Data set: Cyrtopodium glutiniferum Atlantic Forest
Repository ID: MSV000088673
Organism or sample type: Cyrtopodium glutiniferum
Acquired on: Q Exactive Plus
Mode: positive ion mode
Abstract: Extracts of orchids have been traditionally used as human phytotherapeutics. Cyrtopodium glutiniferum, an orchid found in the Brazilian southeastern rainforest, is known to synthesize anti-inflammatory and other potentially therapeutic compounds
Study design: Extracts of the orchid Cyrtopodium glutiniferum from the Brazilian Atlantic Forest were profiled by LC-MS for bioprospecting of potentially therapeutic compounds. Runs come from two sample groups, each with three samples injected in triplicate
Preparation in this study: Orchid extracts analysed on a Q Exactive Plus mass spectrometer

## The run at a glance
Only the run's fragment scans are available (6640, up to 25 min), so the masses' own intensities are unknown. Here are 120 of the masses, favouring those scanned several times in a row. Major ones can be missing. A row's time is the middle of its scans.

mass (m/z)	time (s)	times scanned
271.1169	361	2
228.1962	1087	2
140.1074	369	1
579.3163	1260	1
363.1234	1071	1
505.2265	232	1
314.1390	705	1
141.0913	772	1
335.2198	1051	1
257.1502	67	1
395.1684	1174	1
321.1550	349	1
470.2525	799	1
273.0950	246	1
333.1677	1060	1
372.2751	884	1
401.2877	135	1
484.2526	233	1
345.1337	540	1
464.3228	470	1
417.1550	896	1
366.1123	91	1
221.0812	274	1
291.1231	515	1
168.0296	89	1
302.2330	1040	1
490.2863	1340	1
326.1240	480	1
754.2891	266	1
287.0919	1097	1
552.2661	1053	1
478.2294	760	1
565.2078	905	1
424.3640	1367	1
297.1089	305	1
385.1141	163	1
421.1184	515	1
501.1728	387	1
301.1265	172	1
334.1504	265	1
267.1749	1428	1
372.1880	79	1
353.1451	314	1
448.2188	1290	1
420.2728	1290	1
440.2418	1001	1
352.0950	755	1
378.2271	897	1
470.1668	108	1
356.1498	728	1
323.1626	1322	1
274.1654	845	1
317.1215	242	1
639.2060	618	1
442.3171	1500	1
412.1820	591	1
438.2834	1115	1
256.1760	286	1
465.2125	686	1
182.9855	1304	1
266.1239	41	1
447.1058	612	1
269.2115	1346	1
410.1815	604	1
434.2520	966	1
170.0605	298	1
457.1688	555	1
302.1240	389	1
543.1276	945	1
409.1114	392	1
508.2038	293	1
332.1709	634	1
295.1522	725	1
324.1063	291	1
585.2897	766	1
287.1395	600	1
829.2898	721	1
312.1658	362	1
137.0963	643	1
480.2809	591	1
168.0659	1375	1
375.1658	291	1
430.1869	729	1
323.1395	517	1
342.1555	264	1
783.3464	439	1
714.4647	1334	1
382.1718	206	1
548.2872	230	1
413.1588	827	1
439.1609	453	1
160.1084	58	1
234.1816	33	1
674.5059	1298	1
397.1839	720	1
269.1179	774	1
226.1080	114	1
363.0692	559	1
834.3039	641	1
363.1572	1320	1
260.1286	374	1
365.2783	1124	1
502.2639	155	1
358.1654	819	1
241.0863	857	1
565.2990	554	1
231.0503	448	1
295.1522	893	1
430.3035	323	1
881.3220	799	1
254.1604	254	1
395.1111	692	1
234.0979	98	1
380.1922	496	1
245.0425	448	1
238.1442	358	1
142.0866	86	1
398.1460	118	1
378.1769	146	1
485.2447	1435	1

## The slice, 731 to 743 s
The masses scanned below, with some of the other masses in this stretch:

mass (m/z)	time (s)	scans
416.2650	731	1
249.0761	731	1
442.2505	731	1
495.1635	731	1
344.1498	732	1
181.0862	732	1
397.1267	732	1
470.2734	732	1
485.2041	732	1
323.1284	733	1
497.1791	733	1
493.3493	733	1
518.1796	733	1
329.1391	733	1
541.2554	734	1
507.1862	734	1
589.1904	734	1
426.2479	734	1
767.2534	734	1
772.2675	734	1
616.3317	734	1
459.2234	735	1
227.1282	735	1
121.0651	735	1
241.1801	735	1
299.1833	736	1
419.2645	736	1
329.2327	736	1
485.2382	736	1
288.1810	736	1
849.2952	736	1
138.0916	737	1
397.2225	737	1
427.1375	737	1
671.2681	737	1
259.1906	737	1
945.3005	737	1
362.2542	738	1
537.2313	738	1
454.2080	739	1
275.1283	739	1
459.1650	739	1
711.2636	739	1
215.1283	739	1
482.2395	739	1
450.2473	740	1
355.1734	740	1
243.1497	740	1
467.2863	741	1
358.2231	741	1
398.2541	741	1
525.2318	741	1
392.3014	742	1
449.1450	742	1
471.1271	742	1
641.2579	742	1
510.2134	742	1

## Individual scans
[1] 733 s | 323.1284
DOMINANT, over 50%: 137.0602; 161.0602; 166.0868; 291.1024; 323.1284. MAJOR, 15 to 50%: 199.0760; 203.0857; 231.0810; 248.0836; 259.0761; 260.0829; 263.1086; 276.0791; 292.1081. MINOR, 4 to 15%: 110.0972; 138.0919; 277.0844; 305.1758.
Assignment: Best ion formula, uncertain: C20H19O4+. (p = 0.88).
Assigned peaks: 323.1284: precursor | 291.1024: C19H15O3+ (CH4O lost) | 276.0791: C18H12O3+• | 263.1086: C18H15O2+ (C2H4O2 lost) | 259.0761: C18H11O2+ | 248.0836: C17H12O2+• | 231.0810: C17H11O+ (C3H8O3 lost) | 203.0857: C16H11+ | 199.0760: C13H11O2+ | 161.0602: C10H9O2+ | 137.0602: C8H9O2+

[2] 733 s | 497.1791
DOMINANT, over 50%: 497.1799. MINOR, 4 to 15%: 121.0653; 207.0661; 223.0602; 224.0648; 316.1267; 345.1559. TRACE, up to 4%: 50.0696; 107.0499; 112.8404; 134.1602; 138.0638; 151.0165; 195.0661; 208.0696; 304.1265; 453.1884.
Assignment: The ion is C22H34KO10+. This ion alone may not settle the call.

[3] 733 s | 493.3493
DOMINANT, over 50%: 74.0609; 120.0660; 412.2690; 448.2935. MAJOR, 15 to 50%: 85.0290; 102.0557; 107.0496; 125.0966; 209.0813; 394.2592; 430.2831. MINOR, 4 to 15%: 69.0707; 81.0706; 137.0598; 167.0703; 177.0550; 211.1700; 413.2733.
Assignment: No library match. Candidate ion formulas, none certain: C24H49N2O8+ 0.30. Neutral losses: C2H7N to 448.2935. By mass alone: 125.0966 C8H13O+, 120.0660 C4H10NO3+, 107.0496 C7H7O+, 102.0557 C4H8NO2+, 85.0290 C4H5O2+, 81.0706 C6H9+, 74.0609 C3H8NO+, 69.0707 C5H9+.

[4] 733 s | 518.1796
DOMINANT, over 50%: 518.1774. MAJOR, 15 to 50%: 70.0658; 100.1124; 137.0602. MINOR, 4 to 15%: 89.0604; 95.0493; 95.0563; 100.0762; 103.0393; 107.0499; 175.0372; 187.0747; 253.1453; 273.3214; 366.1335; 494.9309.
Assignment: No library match. Candidate ion formulas, none certain: C27H29NNaO8+ 0.69. If right, neutral C27H29NO8, [M+Na]+. Assuming C27H29NNaO8+: fragment formulas: 366.1335 C19H21NNaO5+, 253.1453 C14H21O4+, 187.0747 C10H12NaO2+, 175.0372 C8H8NaO3+, 137.0602 C8H9O2+, 107.0499 C7H7O+, 103.0393 C4H7O3+, 100.1124 C6H14N+, 100.0762 C5H10NO+, 95.0493 C6H7O+, 70.0658 C4H8N+.

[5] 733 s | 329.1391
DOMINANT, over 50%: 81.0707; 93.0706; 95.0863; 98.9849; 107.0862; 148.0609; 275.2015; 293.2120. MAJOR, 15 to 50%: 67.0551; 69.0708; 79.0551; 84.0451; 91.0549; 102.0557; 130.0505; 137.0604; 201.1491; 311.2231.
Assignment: Best ion formula, uncertain: C19H21O5+. This ion alone may not settle the call. (p = 0.85).
Assigned peaks: 137.0604: C8H9O2+ | 107.0862: C8H11+ | 95.0863: C7H11+ | 93.0706: C7H9+ | 91.0549: C7H7+ | 81.0707: C6H9+ | 79.0551: C6H7+ | 69.0708: C5H9+ | 67.0551: C5H7+

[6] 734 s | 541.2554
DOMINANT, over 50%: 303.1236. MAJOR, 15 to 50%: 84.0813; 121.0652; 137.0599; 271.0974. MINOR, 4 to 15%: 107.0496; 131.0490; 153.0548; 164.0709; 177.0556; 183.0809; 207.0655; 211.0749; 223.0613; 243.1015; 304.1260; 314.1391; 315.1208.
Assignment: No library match. No formula scored well. By mass alone: 121.0652 C8H9O+, 107.0496 C7H7O+, 84.0813 C5H10N+.

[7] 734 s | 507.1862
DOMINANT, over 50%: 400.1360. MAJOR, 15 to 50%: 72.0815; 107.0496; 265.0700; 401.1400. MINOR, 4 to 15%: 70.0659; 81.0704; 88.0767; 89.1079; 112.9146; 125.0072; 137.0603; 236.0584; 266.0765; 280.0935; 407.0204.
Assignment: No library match. No formula scored well. By mass alone: 107.0496 C7H7O+, 89.1079 C4H13N2+, 72.0815 C4H10N+, 70.0659 C4H8N+.

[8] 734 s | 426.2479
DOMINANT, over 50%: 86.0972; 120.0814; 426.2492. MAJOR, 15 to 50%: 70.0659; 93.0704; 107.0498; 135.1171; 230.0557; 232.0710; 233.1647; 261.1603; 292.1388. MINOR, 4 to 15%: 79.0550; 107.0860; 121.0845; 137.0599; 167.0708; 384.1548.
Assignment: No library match. No formula scored well. By mass alone: 135.1171 C10H15+, 120.0814 C8H10N+, 107.0860 C8H11+, 107.0498 C7H7O+, 93.0704 C7H9+, 86.0972 C5H12N+, 79.0550 C6H7+, 70.0659 C4H8N+.

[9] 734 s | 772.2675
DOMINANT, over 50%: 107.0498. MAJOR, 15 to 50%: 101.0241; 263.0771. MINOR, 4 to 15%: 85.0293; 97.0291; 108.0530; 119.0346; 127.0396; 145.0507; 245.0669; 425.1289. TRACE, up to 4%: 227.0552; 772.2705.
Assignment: Likely formula C34H42O19 ([M+NH4]+, ion C34H46NO19+). (p = 0.87).
Assigned peaks: 772.2705: precursor | 263.0771: C10H15O8+ | 245.0669: C10H13O7+ | 145.0507: C6H9O4+ | 127.0396: C6H7O3+ | 119.0346: C4H7O4+ | 107.0498: C7H7O+ | 101.0241: C4H5O3+ | 97.0291: C5H5O2+ | 85.0293: C4H5O2+

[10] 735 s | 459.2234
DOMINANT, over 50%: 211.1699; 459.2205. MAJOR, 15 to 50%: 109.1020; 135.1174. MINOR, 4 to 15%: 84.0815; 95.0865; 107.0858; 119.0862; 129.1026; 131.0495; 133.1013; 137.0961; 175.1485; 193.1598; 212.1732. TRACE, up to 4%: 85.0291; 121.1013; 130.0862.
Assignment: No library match. No formula scored well. Neutral losses: C12H20O10 to 135.1174. By mass alone: 135.1174 C10H15+, 131.0495 C9H7O+, 129.1026 C6H13N2O+, 121.1013 C9H13+, 119.0862 C9H11+, 109.1020 C8H13+, 107.0858 C8H11+, 84.0815 C5H10N+.

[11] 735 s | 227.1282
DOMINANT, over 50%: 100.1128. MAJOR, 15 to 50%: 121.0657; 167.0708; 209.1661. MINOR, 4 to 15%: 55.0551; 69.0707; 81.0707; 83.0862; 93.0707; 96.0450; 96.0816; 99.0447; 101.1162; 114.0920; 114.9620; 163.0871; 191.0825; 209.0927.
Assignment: Likely formula C12H18O4 ([M+H]+, ion C12H19O4+).

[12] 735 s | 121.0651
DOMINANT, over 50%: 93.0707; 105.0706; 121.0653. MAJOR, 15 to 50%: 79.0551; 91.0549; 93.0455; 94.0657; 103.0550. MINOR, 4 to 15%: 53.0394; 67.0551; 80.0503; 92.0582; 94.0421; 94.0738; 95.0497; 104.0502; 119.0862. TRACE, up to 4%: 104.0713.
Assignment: The ion is C8H9O+. (p = 1.00).
Assigned peaks: 121.0653: precursor | 103.0550: C8H7+ (H2O lost) | 95.0497: C6H7O+ (C2H2 lost) | 93.0707: C7H9+ (CO lost) | 91.0549: C7H7+ (CH2O lost) | 79.0551: C6H7+ (C2H2O lost) | 67.0551: C5H7+ (C3H2O lost) | 53.0394: C4H5+ (C4H4O lost)

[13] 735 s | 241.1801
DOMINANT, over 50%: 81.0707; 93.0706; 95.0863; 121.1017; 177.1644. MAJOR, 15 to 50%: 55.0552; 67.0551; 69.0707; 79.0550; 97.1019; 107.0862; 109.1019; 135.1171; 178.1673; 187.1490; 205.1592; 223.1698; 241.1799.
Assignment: The ion is C14H25O3+. (p = 0.99).
Assigned peaks: 241.1799: precursor | 223.1698: C14H23O2+ (H2O lost) | 205.1592: C14H21O+ (2 H2O lost) | 187.1490: C14H19+ (3 H2O lost) | 177.1644: C13H21+ (CH2O2 + H2O lost) | 135.1171: C10H15+ | 121.1017: C9H13+ | 109.1019: C8H13+ | 107.0862: C8H11+ | 97.1019: C7H13+ | 95.0863: C7H11+ | 93.0706: C7H9+ | 81.0707: C6H9+ | 79.0550: C6H7+ | 69.0707: C5H9+ | 67.0551: C5H7+ | 55.0552: C4H7+

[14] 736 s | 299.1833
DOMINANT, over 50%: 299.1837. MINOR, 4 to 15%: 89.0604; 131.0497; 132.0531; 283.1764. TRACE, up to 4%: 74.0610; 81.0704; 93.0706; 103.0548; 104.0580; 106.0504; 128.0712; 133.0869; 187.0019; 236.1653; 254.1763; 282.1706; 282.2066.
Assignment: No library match. No formula scored well. By mass alone: 133.0869 C6H13O3+, 106.0504 C3H8NO3+, 103.0548 C8H7+, 93.0706 C7H9+, 89.0604 C4H9O2+, 81.0704 C6H9+.

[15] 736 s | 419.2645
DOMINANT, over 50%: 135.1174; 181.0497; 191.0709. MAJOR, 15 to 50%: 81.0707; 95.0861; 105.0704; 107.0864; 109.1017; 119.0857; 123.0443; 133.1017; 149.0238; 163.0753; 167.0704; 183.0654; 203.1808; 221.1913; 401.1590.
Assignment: Best ion formula, uncertain: C21H39O8+. This ion alone may not settle the call. (p = 0.77).
Assigned peaks: 221.1913: C15H25O+ | 203.1808: C15H23+ | 191.0709: C11H11O3+ | 183.0654: C9H11O4+ | 181.0497: C9H9O4+ | 167.0704: C9H11O3+ | 163.0753: C10H11O2+ | 149.0238: C8H5O3+ | 135.1174: C10H15+ | 133.1017: C10H13+ | 123.0443: C7H7O2+ | 119.0857: C9H11+ | 109.1017: C8H13+ | 107.0864: C8H11+ | 105.0704: C8H9+ | 95.0861: C7H11+ | 81.0707: C6H9+

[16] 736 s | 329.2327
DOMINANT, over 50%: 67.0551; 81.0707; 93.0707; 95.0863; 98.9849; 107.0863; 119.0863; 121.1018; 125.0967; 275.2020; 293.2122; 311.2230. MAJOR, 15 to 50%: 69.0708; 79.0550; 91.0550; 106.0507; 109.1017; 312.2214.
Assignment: The ion is C18H33O5+. (p = 0.98).
Assigned peaks: 311.2230: C18H31O4+ (H2O lost) | 293.2122: C18H29O3+ (2 H2O lost) | 275.2020: C18H27O2+ (3 H2O lost) | 125.0967: C8H13O+ | 121.1018: C9H13+ | 119.0863: C9H11+ | 109.1017: C8H13+ | 107.0863: C8H11+ | 95.0863: C7H11+ | 93.0707: C7H9+ | 91.0550: C7H7+ | 81.0707: C6H9+ | 79.0550: C6H7+ | 69.0708: C5H9+ | 67.0551: C5H7+

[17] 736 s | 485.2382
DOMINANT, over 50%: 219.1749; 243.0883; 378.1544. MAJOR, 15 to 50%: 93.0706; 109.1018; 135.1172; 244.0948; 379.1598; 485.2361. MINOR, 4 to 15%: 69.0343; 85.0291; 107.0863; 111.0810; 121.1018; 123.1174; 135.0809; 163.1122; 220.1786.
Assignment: Best ion formula, uncertain: C24H37O10+. This spectrum alone may not be enough to confirm it. (p = 0.56).
Assigned peaks: 485.2361: precursor | 378.1544: C16H26O10+• | 244.0948: C11H16O6+• | 243.0883: C11H15O6+ | 219.1749: C15H23O+ | 163.1122: C11H15O+ | 135.1172: C10H15+ | 135.0809: C9H11O+ | 123.1174: C9H15+ | 121.1018: C9H13+ | 111.0810: C7H11O+ | 109.1018: C8H13+ | 107.0863: C8H11+ | 93.0706: C7H9+ | 85.0291: C4H5O2+ | 69.0343: C4H5O+

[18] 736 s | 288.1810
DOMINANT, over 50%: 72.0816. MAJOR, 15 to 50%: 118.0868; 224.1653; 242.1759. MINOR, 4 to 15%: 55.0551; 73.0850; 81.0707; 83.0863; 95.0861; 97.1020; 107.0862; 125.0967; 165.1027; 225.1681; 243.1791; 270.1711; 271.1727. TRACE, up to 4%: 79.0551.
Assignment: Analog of 3-hydroxynonanoyl valine (CCCCCCC(O)CC(=O)NC(C(=O)O)C(C)C); mass difference +13.9793, +O -H2. That gives C14H25NO5 ([M+H]+). Most simply CH2 oxidized to a carbonyl, position undetermined. The scaffold is a hypothesis.
Assigned peaks: 270.1711: C14H24NO4+ (H2O lost) | 242.1759: C13H24NO3+ (CH2O2 lost) | 224.1653: C13H22NO2+ (CH2O2 + H2O lost) | 125.0967: C8H13O+ | 118.0868: C5H12NO2+ | 97.1020: C7H13+ | 95.0861: C7H11+ | 81.0707: C6H9+ | 79.0551: C6H7+ | 72.0816: C4H10N+ | 55.0551: C4H7+

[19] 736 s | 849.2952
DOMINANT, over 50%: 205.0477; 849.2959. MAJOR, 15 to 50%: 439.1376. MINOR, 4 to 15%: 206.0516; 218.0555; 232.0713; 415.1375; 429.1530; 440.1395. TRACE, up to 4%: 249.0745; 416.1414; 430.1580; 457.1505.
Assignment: Likely formula C42H50O17 ([M+Na]+, ion C42H50NaO17+). (p = 0.72).
Assigned peaks: 849.2959: precursor | 439.1376: C22H24NaO8+ | 429.1530: C21H26NaO8+ | 415.1375: C20H24NaO8+ | 249.0745: C11H14NaO5+ | 232.0713: C11H13NaO4+• | 218.0555: C10H11NaO4+• | 205.0477: C9H10NaO4+

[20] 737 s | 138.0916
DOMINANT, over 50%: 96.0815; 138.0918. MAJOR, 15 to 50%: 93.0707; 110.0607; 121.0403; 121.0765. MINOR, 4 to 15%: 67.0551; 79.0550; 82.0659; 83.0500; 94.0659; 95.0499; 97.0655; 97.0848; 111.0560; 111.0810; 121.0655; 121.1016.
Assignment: The ion is C8H12NO+. (p = 1.00).
Assigned peaks: 138.0918: precursor | 121.0655: C8H9O+ (NH3 lost) | 111.0810: C7H11O+ (HCN lost) | 110.0607: C6H8NO+ (C2H4 lost) | 97.0655: C6H9O+ (C2H3N lost) | 96.0815: C6H10N+ (C2H2O lost) | 95.0499: C6H7O+ (C2H5N lost) | 94.0659: C6H8N+ (C2H4O lost) | 93.0707: C7H9+ (CH3NO lost) | 83.0500: C5H7O+ (C3H5N lost) | 82.0659: C5H8N+ (C3H4O lost) | 79.0550: C6H7+ (C2H5NO lost) | 67.0551: C5H7+ (C3H5NO lost)

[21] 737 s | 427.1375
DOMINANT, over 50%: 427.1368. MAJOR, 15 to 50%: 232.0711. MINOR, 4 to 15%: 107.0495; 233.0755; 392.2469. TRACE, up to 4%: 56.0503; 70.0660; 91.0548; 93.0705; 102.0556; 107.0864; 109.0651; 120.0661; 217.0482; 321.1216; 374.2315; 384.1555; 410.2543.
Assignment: Likely formula C21H24O8 ([M+Na]+, ion C21H24NaO8+). (p = 0.96).
Assigned peaks: 427.1368: precursor | 232.0711: C11H13NaO4+• | 217.0482: C10H10NaO4+ | 109.0651: C7H9O+ | 107.0864: C8H11+ | 107.0495: C7H7O+ | 93.0705: C7H9+ | 91.0548: C7H7+
Structure candidates for C21H24O8 [M+Na]+, most likely first: Nitidanin, COc1cc(C2Oc3cc(C=CCO)cc(OC)c3OC2CO)cc(OC)c1O, p=11% | COc1cc(C(=O)C(CO)Oc2c(OC)cc(C=CCO)cc2OC)ccc1O, p=5% | other, p=84%

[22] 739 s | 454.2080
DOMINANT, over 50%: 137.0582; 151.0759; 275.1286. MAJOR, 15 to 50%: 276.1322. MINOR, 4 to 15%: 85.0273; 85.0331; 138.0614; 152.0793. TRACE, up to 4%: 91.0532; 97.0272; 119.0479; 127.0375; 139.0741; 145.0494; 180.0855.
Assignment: Likely formula C22H28O9 ([M+NH4]+, ion C22H32NO9+). This ion alone may not settle the call. (p = 0.75).
Assigned peaks: 275.1286: C16H19O4+ | 151.0759: C9H11O2+

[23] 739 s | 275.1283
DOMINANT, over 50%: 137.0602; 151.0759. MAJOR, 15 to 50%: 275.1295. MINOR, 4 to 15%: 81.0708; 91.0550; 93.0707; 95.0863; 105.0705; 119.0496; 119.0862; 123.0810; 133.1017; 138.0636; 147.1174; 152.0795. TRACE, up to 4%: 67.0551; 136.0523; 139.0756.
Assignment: [M+H]+ of C16H18O4; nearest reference C(Cc1ccc(O)c(OC)c1)c1cc(O)cc(OC)c1, or a close isomer. Class: Phenylpropanoids and polyketides > Stilbenes.
Assigned peaks: 275.1295: precursor | 151.0759: C9H11O2+ | 139.0756: C8H11O2+ | 137.0602: C8H9O2+ | 123.0810: C8H11O+ | 119.0496: C8H7O+ | 95.0863: C7H11+ | 93.0707: C7H9+ | 91.0550: C7H7+

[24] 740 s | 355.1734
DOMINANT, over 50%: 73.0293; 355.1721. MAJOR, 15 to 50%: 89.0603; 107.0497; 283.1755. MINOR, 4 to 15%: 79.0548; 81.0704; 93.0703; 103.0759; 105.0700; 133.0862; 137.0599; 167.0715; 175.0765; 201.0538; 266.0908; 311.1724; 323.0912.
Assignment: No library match. No formula scored well. By mass alone: 133.0862 C6H13O3+, 107.0497 C7H7O+, 105.0700 C8H9+, 103.0759 C5H11O2+, 93.0703 C7H9+, 89.0603 C4H9O2+, 81.0704 C6H9+, 79.0548 C6H7+.

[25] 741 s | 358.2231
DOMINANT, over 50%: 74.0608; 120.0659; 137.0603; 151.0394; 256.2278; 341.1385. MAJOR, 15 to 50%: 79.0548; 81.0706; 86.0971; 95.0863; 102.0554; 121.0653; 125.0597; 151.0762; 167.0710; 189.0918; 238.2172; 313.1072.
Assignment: Likely formula C18H31NO6 ([M+H]+, ion C18H32NO6+). (p = 0.92).
Assigned peaks: 256.2278: C15H30NO2+ | 238.2172: C15H28NO+ | 189.0918: C12H13O2+ | 167.0710: C9H11O3+ | 151.0762: C9H11O2+ | 151.0394: C8H7O3+ | 137.0603: C8H9O2+ | 125.0597: C7H9O2+ | 121.0653: C8H9O+ | 120.0659: C4H10NO3+ | 102.0554: C4H8NO2+ | 95.0863: C7H11+ | 86.0971: C5H12N+ | 81.0706: C6H9+ | 79.0548: C6H7+ | 74.0608: C3H8NO+

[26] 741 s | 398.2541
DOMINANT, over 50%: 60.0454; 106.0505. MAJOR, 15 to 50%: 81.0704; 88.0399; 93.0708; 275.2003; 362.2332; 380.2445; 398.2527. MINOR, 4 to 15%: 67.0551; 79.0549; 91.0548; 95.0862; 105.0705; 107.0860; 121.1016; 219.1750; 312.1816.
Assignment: The ion is C21H36NO6+. (p = 1.00).
Assigned peaks: 398.2527: precursor | 380.2445: C21H34NO5+ (H2O lost) | 312.1816: C16H26NO5+ (C5H10O lost) | 219.1750: C15H23O+ | 121.1016: C9H13+ | 107.0860: C8H11+ | 106.0505: C3H8NO3+ | 105.0705: C8H9+ | 95.0862: C7H11+ | 93.0708: C7H9+ | 91.0548: C7H7+ | 88.0399: C3H6NO2+ | 81.0704: C6H9+ | 79.0549: C6H7+ | 67.0551: C5H7+ | 60.0454: C2H6NO+

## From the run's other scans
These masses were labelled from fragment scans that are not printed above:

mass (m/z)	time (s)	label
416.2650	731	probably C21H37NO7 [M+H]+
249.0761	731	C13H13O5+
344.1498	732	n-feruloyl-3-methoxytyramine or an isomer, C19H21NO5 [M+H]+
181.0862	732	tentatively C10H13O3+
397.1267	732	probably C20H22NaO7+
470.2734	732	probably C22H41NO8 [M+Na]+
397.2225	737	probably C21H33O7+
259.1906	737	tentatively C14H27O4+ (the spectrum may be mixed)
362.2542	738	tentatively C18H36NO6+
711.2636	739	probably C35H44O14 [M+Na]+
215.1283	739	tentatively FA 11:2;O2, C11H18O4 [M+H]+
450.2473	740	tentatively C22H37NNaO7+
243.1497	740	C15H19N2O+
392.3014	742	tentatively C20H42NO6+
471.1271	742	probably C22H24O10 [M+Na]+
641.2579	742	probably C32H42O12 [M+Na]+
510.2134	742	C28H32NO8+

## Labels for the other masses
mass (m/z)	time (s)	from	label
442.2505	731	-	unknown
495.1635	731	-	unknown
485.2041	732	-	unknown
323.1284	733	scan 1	tentatively C20H19O4+
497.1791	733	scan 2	probably C22H34KO10+
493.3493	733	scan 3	unknown
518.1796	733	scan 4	unknown
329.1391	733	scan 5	tentatively C19H21O5+
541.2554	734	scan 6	unknown
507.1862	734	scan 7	unknown
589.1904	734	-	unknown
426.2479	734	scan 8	unknown
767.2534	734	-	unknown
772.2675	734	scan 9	probably C34H42O19 [M+NH4]+
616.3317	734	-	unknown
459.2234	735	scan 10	unknown
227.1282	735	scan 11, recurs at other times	probably C12H18O4 [M+H]+ (perhaps background, or a peak's tail)
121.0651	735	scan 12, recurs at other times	C8H9O+ (perhaps background, or a peak's tail)
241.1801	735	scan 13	C14H25O3+
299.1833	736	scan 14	unknown
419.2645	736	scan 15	tentatively C21H39O8+
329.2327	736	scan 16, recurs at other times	C18H33O5+ (perhaps background, or a peak's tail)
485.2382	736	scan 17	tentatively C24H37O10+
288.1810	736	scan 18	probably C14H25NO5 [M+H]+
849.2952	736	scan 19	probably C42H50O17 [M+Na]+
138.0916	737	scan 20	C8H12NO+
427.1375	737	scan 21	probably C21H24O8 [M+Na]+
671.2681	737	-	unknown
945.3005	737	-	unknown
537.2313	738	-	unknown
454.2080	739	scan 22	probably C22H28O9 [M+NH4]+
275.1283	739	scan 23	tentatively COc1cc(O)cc(CCc2ccc(O)c(OC)c2)c1 or an isomer, C16H18O4 [M+H]+
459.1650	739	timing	probably [M+Na]+ of the molecule that gives 454.2080 (C22H28O9)
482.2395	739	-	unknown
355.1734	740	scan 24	unknown
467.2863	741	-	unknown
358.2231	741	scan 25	probably C18H31NO6 [M+H]+
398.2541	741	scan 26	C21H36NO6+
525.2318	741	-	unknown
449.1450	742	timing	probably [M+H]+ of the molecule that gives 471.1271 (C22H24O10)

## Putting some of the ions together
- At 739 s, 2 masses probably come from one molecule, C22H28O9: 454.2080 [M+NH4]+ and 459.1650 [M+Na]+.
- At 742 s, 2 masses probably come from one molecule, C22H24O10: 471.1271 [M+Na]+ and 449.1450 [M+H]+.